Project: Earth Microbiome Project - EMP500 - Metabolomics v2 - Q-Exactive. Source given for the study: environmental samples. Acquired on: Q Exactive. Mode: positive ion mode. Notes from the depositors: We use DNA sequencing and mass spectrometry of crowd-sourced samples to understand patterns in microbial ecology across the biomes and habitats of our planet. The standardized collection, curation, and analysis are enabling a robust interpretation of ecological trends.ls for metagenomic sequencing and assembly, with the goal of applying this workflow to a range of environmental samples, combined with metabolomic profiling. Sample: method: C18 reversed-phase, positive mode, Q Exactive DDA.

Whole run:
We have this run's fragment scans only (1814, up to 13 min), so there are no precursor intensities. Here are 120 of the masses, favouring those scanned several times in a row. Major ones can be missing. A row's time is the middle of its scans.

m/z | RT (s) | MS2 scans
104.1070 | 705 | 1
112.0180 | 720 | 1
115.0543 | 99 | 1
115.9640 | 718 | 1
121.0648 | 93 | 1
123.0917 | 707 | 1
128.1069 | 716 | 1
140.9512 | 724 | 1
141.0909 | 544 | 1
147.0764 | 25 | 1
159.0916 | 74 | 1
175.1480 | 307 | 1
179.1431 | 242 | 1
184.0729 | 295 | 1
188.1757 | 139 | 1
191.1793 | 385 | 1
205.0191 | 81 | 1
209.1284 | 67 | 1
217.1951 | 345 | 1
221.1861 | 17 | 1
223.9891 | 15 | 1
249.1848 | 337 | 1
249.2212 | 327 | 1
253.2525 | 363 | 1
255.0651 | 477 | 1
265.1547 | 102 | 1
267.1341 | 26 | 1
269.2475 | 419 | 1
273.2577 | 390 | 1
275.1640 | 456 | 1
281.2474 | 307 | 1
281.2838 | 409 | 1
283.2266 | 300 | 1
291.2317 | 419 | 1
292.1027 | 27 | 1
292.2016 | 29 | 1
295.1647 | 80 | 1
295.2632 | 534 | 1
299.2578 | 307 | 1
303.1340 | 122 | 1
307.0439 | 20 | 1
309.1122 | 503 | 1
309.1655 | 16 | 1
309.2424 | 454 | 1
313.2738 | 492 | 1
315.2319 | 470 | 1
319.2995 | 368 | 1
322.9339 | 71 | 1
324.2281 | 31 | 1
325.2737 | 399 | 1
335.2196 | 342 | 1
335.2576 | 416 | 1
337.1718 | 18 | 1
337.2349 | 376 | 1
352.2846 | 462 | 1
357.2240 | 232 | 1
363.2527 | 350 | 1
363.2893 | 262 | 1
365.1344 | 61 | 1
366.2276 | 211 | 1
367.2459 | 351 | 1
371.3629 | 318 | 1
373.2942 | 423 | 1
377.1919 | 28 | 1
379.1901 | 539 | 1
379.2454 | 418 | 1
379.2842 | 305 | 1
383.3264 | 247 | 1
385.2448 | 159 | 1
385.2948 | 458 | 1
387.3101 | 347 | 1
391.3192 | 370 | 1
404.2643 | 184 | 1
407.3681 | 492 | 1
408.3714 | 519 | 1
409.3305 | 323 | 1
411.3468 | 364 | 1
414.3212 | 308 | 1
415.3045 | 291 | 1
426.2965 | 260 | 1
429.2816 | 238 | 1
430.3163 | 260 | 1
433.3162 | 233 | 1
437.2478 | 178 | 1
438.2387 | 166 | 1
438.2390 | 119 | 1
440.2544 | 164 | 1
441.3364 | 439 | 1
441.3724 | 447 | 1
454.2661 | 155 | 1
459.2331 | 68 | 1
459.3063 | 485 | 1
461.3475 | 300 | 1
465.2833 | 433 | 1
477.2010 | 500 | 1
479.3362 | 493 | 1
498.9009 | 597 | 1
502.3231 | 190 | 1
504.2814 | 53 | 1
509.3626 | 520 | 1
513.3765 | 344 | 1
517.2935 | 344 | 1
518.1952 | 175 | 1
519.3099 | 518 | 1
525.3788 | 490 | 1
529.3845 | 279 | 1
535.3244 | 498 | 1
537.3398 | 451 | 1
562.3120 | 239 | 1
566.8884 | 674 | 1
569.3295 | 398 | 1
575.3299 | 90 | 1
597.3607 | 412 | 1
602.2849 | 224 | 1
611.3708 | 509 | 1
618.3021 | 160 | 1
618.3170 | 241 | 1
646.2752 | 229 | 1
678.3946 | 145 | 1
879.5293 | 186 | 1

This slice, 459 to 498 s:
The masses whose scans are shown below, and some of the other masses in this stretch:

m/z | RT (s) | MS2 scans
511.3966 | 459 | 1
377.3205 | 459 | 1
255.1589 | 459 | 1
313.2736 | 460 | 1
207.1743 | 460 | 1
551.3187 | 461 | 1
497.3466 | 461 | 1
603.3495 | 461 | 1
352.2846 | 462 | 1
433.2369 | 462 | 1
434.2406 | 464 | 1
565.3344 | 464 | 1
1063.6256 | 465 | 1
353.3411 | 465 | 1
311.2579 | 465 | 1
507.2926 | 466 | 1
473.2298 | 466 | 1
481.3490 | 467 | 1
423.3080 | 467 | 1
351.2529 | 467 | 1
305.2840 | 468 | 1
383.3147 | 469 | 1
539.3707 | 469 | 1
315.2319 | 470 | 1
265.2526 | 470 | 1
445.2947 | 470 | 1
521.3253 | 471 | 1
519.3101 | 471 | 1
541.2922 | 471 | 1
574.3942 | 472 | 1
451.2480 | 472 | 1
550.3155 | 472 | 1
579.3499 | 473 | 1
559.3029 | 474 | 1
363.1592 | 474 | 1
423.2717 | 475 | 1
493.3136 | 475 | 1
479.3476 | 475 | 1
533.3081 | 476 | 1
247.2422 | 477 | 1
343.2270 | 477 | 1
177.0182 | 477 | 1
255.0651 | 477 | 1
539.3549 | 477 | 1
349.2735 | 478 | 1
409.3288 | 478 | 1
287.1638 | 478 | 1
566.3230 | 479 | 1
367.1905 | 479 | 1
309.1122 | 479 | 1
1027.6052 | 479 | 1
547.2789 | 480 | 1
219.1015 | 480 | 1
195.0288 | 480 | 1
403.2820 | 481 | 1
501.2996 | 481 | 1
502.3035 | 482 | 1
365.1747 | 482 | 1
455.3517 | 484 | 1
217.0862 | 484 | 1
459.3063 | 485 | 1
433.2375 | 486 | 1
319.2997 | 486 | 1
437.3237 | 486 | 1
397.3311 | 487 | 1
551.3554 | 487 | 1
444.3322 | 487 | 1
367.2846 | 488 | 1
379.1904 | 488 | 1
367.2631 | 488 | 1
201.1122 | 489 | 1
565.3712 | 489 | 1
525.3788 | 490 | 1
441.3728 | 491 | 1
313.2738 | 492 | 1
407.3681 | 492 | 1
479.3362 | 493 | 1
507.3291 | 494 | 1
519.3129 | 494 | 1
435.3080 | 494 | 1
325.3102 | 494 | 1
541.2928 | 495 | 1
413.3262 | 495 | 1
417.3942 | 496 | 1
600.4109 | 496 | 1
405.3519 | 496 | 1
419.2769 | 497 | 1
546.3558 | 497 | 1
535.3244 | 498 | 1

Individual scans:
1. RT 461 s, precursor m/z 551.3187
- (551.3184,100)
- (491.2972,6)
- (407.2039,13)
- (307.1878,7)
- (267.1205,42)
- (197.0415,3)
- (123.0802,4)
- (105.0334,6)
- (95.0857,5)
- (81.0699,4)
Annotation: Likely formula C28H48O9 ([M+Na]+, ion C28H48NaO9+). (p = 0.98).
Fragment ions:
  m/z 81.0699 C6H9+
  m/z 95.0857 C7H11+
  m/z 105.0334 C7H5O+
  m/z 123.0802 C8H11O+
  m/z 197.0415 C7H10NaO5+
  m/z 267.1205 C12H20NaO5+
  m/z 307.1878 C16H28NaO4+
  m/z 407.2039 C20H32NaO7+
  m/z 491.2972 C26H44NaO7+ (loss of C2H4O2)
  m/z 551.3184 C28H48NaO9+ precursor

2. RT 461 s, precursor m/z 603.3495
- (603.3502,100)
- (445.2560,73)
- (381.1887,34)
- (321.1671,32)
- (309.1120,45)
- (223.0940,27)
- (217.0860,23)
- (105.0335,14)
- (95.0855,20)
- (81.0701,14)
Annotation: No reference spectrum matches. Ranked ion formulas (unconfirmed): C32H52NaO9+, score 0.22. Fragments with one fitting formula: 95.0855 C7H11+, 81.0701 C6H9+.

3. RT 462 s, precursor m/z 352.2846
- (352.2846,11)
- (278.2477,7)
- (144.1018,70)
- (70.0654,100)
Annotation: Likely formula C21H37NO3 ([M+H]+, ion C21H38NO3+). (p = 0.79).
Fragment ions:
  m/z 70.0654 C4H8N+
  m/z 144.1018 C7H14NO2+
  m/z 278.2477 C18H32NO+ (loss of C3H6O2)
  m/z 352.2846 C21H38NO3+ precursor
Ranked candidates for C21H37NO3 [M+H]+:
  CCCCC=CCCCCCCCC(=O)N1CCCC1C(=O)OCC (in silico), p=0.15
  other, p=0.85

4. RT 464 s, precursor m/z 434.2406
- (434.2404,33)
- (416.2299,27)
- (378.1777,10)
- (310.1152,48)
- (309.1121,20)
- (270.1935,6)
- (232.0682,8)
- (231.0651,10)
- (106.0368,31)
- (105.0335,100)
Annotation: Ion formula C28H33O4+; adduct and structure open. The selected precursor is its M+1 isotope peak. (p = 0.97)

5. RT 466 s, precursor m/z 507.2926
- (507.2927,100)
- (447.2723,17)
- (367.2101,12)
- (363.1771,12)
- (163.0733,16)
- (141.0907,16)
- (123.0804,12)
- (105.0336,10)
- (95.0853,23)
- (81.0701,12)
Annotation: Likely formula C26H44O8 ([M+Na]+, ion C26H44NaO8+). (p = 0.97).
Fragment ions:
  m/z 81.0701 C6H9+
  m/z 95.0853 C7H11+
  m/z 105.0336 C7H5O+
  m/z 123.0804 C8H11O+
  m/z 141.0907 C8H13O2+
  m/z 163.0733 C8H12NaO2+
  m/z 363.1771 C18H28NaO6+
  m/z 367.2101 C18H32NaO6+
  m/z 447.2723 C24H40NaO6+ (loss of C2H4O2)
  m/z 507.2927 C26H44NaO8+ precursor

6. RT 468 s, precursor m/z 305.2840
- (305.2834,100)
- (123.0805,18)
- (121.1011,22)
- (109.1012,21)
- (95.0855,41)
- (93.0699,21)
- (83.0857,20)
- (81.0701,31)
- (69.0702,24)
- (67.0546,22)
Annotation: Ion formula C21H37O+; adduct and structure open. (p = 1.00).
Fragment ions:
  m/z 67.0546 C5H7+
  m/z 69.0702 C5H9+
  m/z 81.0701 C6H9+
  m/z 83.0857 C6H11+
  m/z 93.0699 C7H9+
  m/z 95.0855 C7H11+
  m/z 109.1012 C8H13+
  m/z 123.0805 C8H11O+
  m/z 305.2834 C21H37O+ precursor

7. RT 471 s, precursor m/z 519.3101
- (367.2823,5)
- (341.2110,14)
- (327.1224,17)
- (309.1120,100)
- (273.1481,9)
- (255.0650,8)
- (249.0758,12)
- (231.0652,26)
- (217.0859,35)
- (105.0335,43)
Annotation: Ion formula C33H43O5+; adduct and structure open. This ion alone may not settle the call. (p = 0.95).
Fragment ions:
  m/z 105.0335 C7H5O+
  m/z 217.0859 C13H13O3+
  m/z 231.0652 C13H11O4+
  m/z 249.0758 C13H13O5+
  m/z 255.0650 C15H11O4+
  m/z 273.1481 C17H21O3+
  m/z 309.1120 C19H17O4+
  m/z 327.1224 C19H19O5+
  m/z 341.2110 C22H29O3+

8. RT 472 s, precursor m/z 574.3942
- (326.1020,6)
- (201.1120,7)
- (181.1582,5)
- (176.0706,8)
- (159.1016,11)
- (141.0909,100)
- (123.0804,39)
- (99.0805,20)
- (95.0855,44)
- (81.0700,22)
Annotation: Likely formula C30H52O9 ([M+NH4]+, ion C30H56NO9+). (p = 0.95).
Fragment ions:
  m/z 81.0700 C6H9+
  m/z 95.0855 C7H11+
  m/z 99.0805 C6H11O+
  m/z 123.0804 C8H11O+
  m/z 141.0909 C8H13O2+
  m/z 159.1016 C8H15O3+
  m/z 176.0706 C10H10NO2+
  m/z 181.1582 C12H21O+
  m/z 201.1120 C10H17O4+

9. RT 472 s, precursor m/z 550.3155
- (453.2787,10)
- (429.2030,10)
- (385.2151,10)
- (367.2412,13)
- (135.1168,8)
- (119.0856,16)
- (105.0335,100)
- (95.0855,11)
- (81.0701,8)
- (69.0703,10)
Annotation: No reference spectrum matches. Ranked ion formulas (unconfirmed): C33H44NO6+, score 0.72. Under C33H44NO6+: fragment formulas: 453.2787 C32H37O2+, 385.2151 C27H29O2+, 367.2412 C28H31+, 119.0856 C9H11+, 105.0335 C7H5O+, 95.0855 C7H11+, 81.0701 C6H9+, 69.0703 C5H9+.

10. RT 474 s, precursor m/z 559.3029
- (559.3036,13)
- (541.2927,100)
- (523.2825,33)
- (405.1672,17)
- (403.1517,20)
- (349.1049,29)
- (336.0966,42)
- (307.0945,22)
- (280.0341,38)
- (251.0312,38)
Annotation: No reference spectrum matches. Ranked ion formulas (unconfirmed): C33H44NaO6+, score 0.59. If right, neutral C33H44O6, [M+Na]+. Under C33H44NaO6+: assigned product ions: 541.2927 C33H42NaO5+, 405.1672 C23H26NaO5+, 403.1517 C23H24NaO5+, 349.1049 C19H18NaO5+, 307.0945 C17H16NaO4+, 251.0312 C13H8NaO4+. Precursor loses H2O to 541.2927, 2 H2O to 523.2825.

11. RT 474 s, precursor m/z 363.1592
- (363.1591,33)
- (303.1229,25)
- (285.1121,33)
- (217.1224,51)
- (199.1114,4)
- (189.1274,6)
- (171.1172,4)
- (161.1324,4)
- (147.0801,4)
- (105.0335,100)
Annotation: Ion formula C23H23O4+; adduct and structure open. (p = 0.99). Likely class: Benzene and substituted derivatives.
Fragment ions:
  m/z 105.0335 C7H5O+
  m/z 147.0801 C10H11O+
  m/z 189.1274 C13H17O+
  m/z 199.1114 C14H15O+
  m/z 217.1224 C14H17O2+
  m/z 285.1121 C17H17O4+ (loss of C6H6)
  m/z 363.1591 C23H23O4+ precursor

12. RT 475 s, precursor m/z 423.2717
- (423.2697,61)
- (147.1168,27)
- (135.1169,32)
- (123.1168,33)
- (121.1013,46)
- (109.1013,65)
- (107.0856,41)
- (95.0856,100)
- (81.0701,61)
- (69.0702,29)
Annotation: Ion formula C22H40NaO6+; adduct and structure open. This ion alone may not settle the call. (p = 0.91).
Fragment ions:
  m/z 69.0702 C5H9+
  m/z 81.0701 C6H9+
  m/z 95.0856 C7H11+
  m/z 107.0856 C8H11+
  m/z 109.1013 C8H13+
  m/z 123.1168 C9H15+
  m/z 147.1168 C11H15+
  m/z 423.2697 C22H40NaO6+ precursor

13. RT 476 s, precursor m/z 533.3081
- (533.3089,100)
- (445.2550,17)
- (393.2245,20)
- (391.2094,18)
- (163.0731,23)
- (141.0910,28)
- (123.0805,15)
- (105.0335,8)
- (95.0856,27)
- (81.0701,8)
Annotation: Likely formula C28H46O8 ([M+Na]+, ion C28H46NaO8+). (p = 0.92).
Fragment ions:
  m/z 81.0701 C6H9+
  m/z 95.0856 C7H11+
  m/z 105.0335 C7H5O+
  m/z 123.0805 C8H11O+
  m/z 141.0910 C8H13O2+
  m/z 163.0731 C8H12NaO2+
  m/z 391.2094 C20H32NaO6+
  m/z 393.2245 C20H34NaO6+
  m/z 445.2550 C24H38NaO6+ (loss of C4H8O2)
  m/z 533.3089 C28H46NaO8+ precursor

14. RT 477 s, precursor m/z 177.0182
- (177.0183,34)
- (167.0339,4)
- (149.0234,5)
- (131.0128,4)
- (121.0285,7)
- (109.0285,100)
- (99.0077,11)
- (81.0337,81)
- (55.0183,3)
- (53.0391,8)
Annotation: Ion formula C9H5O4+; adduct and structure open. (p = 0.99).
Fragment ions:
  m/z 121.0285 C7H5O2+ (loss of C2O2)
  m/z 149.0234 C8H5O3+ (loss of CO)
  m/z 177.0183 C9H5O4+ precursor

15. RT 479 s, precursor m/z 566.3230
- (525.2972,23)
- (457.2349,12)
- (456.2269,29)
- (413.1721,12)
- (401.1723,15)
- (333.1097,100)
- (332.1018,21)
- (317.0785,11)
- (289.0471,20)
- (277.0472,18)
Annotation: Tentative composition C35H45NNaO4+. This ion alone may not settle the call. (p = 0.83).
Fragment ions:
  m/z 277.0472 C15H10NaO4+
  m/z 289.0471 C16H10NaO4+
  m/z 317.0785 C18H14NaO4+
  m/z 332.1018 C19H17NaO4+•
  m/z 333.1097 C19H18NaO4+
  m/z 401.1723 C24H26NaO4+
  m/z 413.1721 C25H26NaO4+
  m/z 456.2269 C28H33NaO4+•
  m/z 457.2349 C28H34NaO4+
  m/z 525.2972 C33H42NaO4+ (loss of C2H3N)

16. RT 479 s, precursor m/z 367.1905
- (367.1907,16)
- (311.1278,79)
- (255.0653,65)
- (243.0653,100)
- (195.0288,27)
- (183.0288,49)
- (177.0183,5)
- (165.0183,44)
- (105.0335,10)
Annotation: Ion formula C23H27O4+; adduct and structure open. (p = 0.96). Likely class: Benzene and substituted derivatives.
Fragment ions:
  m/z 105.0335 C7H5O+
  m/z 165.0183 C8H5O4+
  m/z 177.0183 C9H5O4+
  m/z 243.0653 C14H11O4+
  m/z 255.0653 C15H11O4+
  m/z 311.1278 C19H19O4+ (loss of C4H8)
  m/z 367.1907 C23H27O4+ precursor

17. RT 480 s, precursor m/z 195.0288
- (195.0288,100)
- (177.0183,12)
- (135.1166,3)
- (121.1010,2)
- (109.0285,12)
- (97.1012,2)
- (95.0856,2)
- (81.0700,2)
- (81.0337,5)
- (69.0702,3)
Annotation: Ion formula C9H7O5+; adduct and structure open. (p = 0.99).
Fragment ions:
  m/z 81.0337 C5H5O+
  m/z 109.0285 C6H5O2+ (loss of C3H2O3)
  m/z 177.0183 C9H5O4+ (loss of H2O)
  m/z 195.0288 C9H7O5+ precursor
Ranked candidates for C9H6O5 [M+H]+:
  4,6-dihydroxy-3-oxo-1H-2-benzofuran-5-carbaldehyde, O=Cc1c(O)cc2c(c1O)C(=O)OC2, p=0.09
  5-hydroxy-5H-furo[3,4-f][1,3]benzodioxol-7-one, O=C1OC(O)c2cc3c(cc21)OCO3, p=0.03
  [1,3]dioxolo[4,5-f][1,3]benzodioxole-8-carbaldehyde, O=Cc1c2c(cc3c1OCO3)OCO2, p=0.03
  other, p=0.85

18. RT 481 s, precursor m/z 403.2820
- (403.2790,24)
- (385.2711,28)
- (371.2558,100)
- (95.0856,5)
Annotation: Ion formula C23H40NaO4+; adduct and structure open. This ion alone may not settle the call. (p = 0.91).
Fragment ions:
  m/z 95.0856 C7H11+
  m/z 371.2558 C22H36NaO3+ (loss of CH4O)
  m/z 385.2711 C23H38NaO3+ (loss of H2O)
  m/z 403.2790 C23H40NaO4+ precursor

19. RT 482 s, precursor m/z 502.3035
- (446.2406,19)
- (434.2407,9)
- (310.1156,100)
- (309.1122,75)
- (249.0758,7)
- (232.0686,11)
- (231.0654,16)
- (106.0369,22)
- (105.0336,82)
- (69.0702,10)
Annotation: Ion formula C33H41O4+; adduct and structure open. The selected precursor is its M+1 isotope peak. (p = 0.96)

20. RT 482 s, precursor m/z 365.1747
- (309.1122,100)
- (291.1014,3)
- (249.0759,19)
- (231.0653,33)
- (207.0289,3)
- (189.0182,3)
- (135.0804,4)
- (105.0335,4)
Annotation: Ion formula C23H25O4+; adduct and structure open. (p = 0.99).
Fragment ions:
  m/z 231.0653 C13H11O4+
  m/z 309.1122 C19H17O4+ (loss of C4H8)

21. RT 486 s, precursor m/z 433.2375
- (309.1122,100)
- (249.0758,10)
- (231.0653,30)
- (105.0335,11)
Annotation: Ion formula C28H33O4+; adduct and structure open. (p = 0.95).
Fragment ions:
  m/z 105.0335 C7H5O+
  m/z 231.0653 C13H11O4+
  m/z 309.1122 C19H17O4+

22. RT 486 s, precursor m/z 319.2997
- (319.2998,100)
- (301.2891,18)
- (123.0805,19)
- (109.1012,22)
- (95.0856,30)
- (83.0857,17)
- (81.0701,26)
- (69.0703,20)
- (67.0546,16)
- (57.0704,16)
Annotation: Likely formula C22H40O2 ([M+H-H2O]+, ion C22H39O+). (p = 0.81).
Fragment ions:
  m/z 57.0704 C4H9+
  m/z 67.0546 C5H7+
  m/z 69.0703 C5H9+
  m/z 81.0701 C6H9+
  m/z 83.0857 C6H11+
  m/z 95.0856 C7H11+
  m/z 109.1012 C8H13+
  m/z 123.0805 C8H11O+
  m/z 301.2891 C22H37+ (loss of H2O)
  m/z 319.2998 C22H39O+ precursor

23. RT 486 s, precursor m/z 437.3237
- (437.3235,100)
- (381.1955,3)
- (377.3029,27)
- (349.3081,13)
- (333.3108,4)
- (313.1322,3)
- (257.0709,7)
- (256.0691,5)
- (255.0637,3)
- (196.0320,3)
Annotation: Likely formula C24H46O5 ([M+Na]+, ion C24H46NaO5+). (p = 0.94).
Fragment ions:
  m/z 349.3081 C21H42NaO2+ (loss of C3H4O3)
  m/z 377.3029 C22H42NaO3+ (loss of C2H4O2)
  m/z 437.3235 C24H46NaO5+ precursor

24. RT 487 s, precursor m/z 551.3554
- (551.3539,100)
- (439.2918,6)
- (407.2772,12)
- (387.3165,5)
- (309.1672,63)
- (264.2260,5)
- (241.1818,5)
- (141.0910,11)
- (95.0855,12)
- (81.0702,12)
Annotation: Likely formula C29H52O8 ([M+Na]+, ion C29H52NaO8+). A better scan would help confirm this. (p = 0.89).
Fragment ions:
  m/z 81.0702 C6H9+
  m/z 95.0855 C7H11+
  m/z 141.0910 C8H13O2+
  m/z 309.1672 C15H26NaO5+
  m/z 407.2772 C22H40NaO5+
  m/z 551.3539 C29H52NaO8+ precursor

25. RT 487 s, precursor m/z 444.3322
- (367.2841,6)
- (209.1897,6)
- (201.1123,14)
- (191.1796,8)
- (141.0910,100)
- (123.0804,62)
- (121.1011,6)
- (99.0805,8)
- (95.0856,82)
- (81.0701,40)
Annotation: Likely formula C24H42O6 ([M+NH4]+, ion C24H46NO6+). (p = 0.97).
Fragment ions:
  m/z 81.0701 C6H9+
  m/z 95.0856 C7H11+
  m/z 99.0805 C6H11O+
  m/z 123.0804 C8H11O+
  m/z 141.0910 C8H13O2+
  m/z 191.1796 C14H23+
  m/z 201.1123 C10H17O4+
  m/z 209.1897 C14H25O+
  m/z 367.2841 C22H39O4+ (loss of C2H7NO2)

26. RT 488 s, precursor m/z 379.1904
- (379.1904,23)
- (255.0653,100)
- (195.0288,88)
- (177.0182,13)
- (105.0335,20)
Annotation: Tentative composition C24H27O4+. (p = 0.51).
Fragment ions:
  m/z 105.0335 C7H5O+
  m/z 177.0182 C9H5O4+
  m/z 255.0653 C15H11O4+
  m/z 379.1904 C24H27O4+ precursor

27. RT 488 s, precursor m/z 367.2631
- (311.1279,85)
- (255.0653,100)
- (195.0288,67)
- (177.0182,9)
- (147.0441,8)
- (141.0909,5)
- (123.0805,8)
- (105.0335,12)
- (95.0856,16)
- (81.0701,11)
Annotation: Ion formula C25H35O2+; adduct and structure open. A better scan would help confirm this. Some main peaks are unassigned, so the spectrum may be mixed.

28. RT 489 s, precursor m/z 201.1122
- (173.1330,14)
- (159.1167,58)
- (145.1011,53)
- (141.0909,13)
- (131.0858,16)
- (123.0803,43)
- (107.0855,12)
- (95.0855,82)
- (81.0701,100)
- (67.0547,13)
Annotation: Ion formula C10H17O4+; adduct and structure open. (p = 1.00).
Fragment ions:
  m/z 67.0547 C5H7+
  m/z 81.0701 C6H9+
  m/z 95.0855 C7H11+
  m/z 107.0855 C8H11+ (loss of C2H6O4)
  m/z 123.0803 C8H11O+ (loss of C2H6O3)
  m/z 141.0909 C8H13O2+ (loss of C2H4O2)

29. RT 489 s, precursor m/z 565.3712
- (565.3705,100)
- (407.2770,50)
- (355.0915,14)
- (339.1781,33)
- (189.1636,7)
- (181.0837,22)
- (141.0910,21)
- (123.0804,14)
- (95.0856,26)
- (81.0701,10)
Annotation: Likely formula C30H54O8 ([M+Na]+, ion C30H54NaO8+). (p = 0.87).
Fragment ions:
  m/z 81.0701 C6H9+
  m/z 95.0856 C7H11+
  m/z 123.0804 C8H11O+
  m/z 141.0910 C8H13O2+
  m/z 181.0837 C8H14NaO3+
  m/z 189.1636 C14H21+
  m/z 339.1781 C16H28NaO6+
  m/z 407.2770 C22H40NaO5+
  m/z 565.3705 C30H54NaO8+ precursor

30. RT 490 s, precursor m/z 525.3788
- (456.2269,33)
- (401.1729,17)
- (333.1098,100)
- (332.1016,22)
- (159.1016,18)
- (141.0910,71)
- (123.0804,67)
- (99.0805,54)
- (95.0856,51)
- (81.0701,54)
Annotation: Tentative composition C30H53O7+. This ion alone may not settle the call. (p = 0.66).
Fragment ions:
  m/z 81.0701 C6H9+
  m/z 95.0856 C7H11+
  m/z 99.0805 C6H11O+
  m/z 123.0804 C8H11O+
  m/z 141.0910 C8H13O2+
  m/z 159.1016 C8H15O3+

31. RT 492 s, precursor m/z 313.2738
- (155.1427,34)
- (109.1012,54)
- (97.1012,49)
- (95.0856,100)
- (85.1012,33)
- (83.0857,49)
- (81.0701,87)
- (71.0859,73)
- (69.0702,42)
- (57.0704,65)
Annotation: Ion formula C19H37O3+; adduct and structure open. (p = 1.00).
Fragment ions:
  m/z 57.0704 C4H9+
  m/z 69.0702 C5H9+
  m/z 71.0859 C5H11+
  m/z 81.0701 C6H9+
  m/z 83.0857 C6H11+
  m/z 85.1012 C6H13+
  m/z 95.0856 C7H11+
  m/z 97.1012 C7H13+
  m/z 109.1012 C8H13+
  m/z 155.1427 C10H19O+

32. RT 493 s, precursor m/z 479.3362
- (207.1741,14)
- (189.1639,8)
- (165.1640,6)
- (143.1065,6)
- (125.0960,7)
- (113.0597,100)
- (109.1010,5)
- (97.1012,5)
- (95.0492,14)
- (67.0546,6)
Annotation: Tentative composition C28H47O6+. (p = 0.80).
Fragment ions:
  m/z 67.0546 C5H7+
  m/z 95.0492 C6H7O+
  m/z 97.1012 C7H13+
  m/z 109.1010 C8H13+
  m/z 113.0597 C6H9O2+
  m/z 125.0960 C8H13O+
  m/z 143.1065 C8H15O2+
  m/z 165.1640 C12H21+
  m/z 189.1639 C14H21+
  m/z 207.1741 C14H23O+

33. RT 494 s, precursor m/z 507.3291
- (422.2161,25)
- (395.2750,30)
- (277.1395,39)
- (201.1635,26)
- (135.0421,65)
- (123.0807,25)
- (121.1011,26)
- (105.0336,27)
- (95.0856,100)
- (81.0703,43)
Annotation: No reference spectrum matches. Formula: undetermined. Fragments with one fitting formula: 123.0807 C8H11O+, 95.0856 C7H11+, 81.0703 C6H9+.

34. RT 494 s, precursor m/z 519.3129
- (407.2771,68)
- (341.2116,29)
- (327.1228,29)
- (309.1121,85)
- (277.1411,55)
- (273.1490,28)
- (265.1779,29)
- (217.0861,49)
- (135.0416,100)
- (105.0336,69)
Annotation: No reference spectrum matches. Formula: undetermined.

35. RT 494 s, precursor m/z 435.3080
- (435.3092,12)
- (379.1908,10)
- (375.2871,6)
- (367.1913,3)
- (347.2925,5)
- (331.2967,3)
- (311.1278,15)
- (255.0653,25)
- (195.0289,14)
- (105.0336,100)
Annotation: Ion formula C24H44NaO5+; adduct and structure open. This ion alone may not settle the call. (p = 0.90).
Fragment ions:
  m/z 105.0336 C7H5O+
  m/z 347.2925 C21H40NaO2+ (loss of C3H4O3)
  m/z 375.2871 C22H40NaO3+ (loss of C2H4O2)
  m/z 435.3092 C24H44NaO5+ precursor

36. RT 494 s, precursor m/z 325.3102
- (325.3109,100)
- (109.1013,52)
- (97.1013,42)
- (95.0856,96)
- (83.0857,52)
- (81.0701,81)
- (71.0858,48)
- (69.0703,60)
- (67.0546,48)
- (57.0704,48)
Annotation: Ion formula C21H41O2+; adduct and structure open. (p = 1.00). Likely class: Fatty Acyls.
Fragment ions:
  m/z 57.0704 C4H9+
  m/z 67.0546 C5H7+
  m/z 69.0703 C5H9+
  m/z 71.0858 C5H11+
  m/z 81.0701 C6H9+
  m/z 83.0857 C6H11+
  m/z 95.0856 C7H11+
  m/z 97.1013 C7H13+
  m/z 109.1013 C8H13+
  m/z 325.3109 C21H41O2+ precursor

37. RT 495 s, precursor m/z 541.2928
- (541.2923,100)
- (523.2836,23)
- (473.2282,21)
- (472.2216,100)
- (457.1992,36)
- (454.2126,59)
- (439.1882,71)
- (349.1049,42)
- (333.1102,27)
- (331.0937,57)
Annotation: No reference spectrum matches. Ranked ion formulas (unconfirmed): C33H42NaO5+, score 0.09.

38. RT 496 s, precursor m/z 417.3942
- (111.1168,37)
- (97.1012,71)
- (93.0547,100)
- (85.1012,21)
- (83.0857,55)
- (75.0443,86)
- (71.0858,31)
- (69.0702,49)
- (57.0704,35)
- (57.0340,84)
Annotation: Likely formula C25H52O4 ([M+H]+, ion C25H53O4+). (p = 0.97).
Fragment ions:
  m/z 57.0340 C3H5O+
  m/z 57.0704 C4H9+
  m/z 69.0702 C5H9+
  m/z 71.0858 C5H11+
  m/z 75.0443 C3H7O2+
  m/z 83.0857 C6H11+
  m/z 85.1012 C6H13+
  m/z 93.0547 C3H9O3+
  m/z 97.1012 C7H13+
  m/z 111.1168 C8H15+
Ranked candidates for C25H52O4 [M+H]+:
  3-[(2R)-2-hydroxydocosoxy]propane-1,2-diol, CCCCCCCCCCCCCCCCCCCCC(O)COCC(O)CO, p=0.20
  other, p=0.80

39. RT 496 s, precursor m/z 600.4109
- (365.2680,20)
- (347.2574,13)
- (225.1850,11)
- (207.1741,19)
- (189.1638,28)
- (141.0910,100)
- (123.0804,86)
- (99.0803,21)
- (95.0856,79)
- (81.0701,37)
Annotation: Likely formula C32H54O9 ([M+NH4]+, ion C32H58NO9+). (p = 0.99).
Fragment ions:
  m/z 81.0701 C6H9+
  m/z 95.0856 C7H11+
  m/z 99.0803 C6H11O+
  m/z 123.0804 C8H11O+
  m/z 141.0910 C8H13O2+
  m/z 189.1638 C14H21+
  m/z 207.1741 C14H23O+
  m/z 225.1850 C14H25O2+
  m/z 347.2574 C22H35O3+
  m/z 365.2680 C22H37O4+

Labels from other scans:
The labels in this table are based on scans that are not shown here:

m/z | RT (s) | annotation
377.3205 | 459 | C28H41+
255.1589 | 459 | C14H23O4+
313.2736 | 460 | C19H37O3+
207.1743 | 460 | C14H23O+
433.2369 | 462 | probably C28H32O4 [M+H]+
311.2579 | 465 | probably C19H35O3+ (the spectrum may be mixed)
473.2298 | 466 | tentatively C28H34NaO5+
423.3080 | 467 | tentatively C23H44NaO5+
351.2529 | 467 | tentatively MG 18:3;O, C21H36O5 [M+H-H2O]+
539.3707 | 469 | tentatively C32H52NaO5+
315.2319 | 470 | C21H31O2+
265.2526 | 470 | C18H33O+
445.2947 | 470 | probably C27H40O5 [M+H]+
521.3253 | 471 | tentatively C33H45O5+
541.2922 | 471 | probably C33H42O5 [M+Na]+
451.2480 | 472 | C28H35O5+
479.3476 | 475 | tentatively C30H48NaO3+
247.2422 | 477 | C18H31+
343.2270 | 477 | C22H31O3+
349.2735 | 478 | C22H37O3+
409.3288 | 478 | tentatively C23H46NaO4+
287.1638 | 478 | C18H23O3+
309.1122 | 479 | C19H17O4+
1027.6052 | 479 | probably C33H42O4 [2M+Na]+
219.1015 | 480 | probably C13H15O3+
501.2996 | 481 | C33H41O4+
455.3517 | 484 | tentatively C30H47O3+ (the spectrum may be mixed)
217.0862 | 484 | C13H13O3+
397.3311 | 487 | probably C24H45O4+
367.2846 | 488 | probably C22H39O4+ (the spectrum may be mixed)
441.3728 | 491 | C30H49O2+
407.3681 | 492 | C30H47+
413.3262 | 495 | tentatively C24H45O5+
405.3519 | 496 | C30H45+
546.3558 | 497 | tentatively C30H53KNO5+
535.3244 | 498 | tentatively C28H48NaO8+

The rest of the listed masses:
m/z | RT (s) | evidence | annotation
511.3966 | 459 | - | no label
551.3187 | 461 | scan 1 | probably C28H48O9 [M+Na]+
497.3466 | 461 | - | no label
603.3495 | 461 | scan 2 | no label
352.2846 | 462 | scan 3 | probably C21H37NO3 [M+H]+
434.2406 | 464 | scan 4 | perhaps an isotope peak of C28H33O4+
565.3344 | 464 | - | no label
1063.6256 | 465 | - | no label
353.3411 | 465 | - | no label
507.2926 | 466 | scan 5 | probably C26H44O8 [M+Na]+
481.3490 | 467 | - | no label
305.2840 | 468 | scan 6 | C21H37O+
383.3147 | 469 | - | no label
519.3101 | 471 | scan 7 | probably C33H43O5+
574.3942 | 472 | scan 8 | probably C30H52O9 [M+NH4]+
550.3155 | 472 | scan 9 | no label
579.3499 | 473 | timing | probably [M+Na]+ of the molecule that gives 574.3942 (C30H52O9)
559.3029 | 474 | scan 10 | no label
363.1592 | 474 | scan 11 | C23H23O4+
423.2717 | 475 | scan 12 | probably C22H40NaO6+
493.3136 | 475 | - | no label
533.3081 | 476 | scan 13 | probably C28H46O8 [M+Na]+
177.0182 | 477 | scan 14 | C9H5O4+
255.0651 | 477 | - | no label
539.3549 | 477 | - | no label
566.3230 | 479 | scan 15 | tentatively C35H45NNaO4+
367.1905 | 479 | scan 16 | C23H27O4+
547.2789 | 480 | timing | probably [M+2Na-H]+ of the molecule that gives 1027.6052 (C33H42O4)
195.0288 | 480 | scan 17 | C9H7O5+
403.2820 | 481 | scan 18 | probably C23H40NaO4+
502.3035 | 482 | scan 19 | perhaps an isotope peak of C33H41O4+
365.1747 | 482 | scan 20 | C23H25O4+
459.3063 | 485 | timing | probably [M+2Na-H]+ of the molecule that gives 437.3237 (C24H46O5)
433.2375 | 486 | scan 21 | C28H33O4+
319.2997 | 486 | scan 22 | probably C22H40O2 [M+H-H2O]+
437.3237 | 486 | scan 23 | probably C24H46O5 [M+Na]+
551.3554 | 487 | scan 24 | probably C29H52O8 [M+Na]+
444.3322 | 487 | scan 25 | probably C24H42O6 [M+NH4]+
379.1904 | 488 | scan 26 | tentatively C24H27O4+
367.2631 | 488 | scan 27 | probably C25H35O2+ (the spectrum may be mixed)
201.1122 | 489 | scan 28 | C10H17O4+
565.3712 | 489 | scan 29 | probably C30H54O8 [M+Na]+
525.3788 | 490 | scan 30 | tentatively C30H53O7+
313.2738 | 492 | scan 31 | C19H37O3+
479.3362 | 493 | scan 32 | tentatively C28H47O6+
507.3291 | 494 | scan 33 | no label
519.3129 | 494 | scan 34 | no label
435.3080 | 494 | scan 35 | probably C24H44NaO5+
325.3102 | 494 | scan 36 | C21H41O2+
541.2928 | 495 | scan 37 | no label
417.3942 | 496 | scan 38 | probably C25H52O4 [M+H]+
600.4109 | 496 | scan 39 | probably C32H54O9 [M+NH4]+
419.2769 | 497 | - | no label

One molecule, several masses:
- At 472 s, 2 masses probably come from one molecule, C30H52O9: 574.3942 [M+NH4]+ and 579.3499 [M+Na]+.
- At 479 s, 2 masses probably come from one molecule, C33H42O4: 1027.6052 [2M+Na]+ and 547.2789 [M+2Na-H]+.
- At 486 s, 2 masses probably come from one molecule, C24H46O5: 437.3237 [M+Na]+ and 459.3063 [M+2Na-H]+.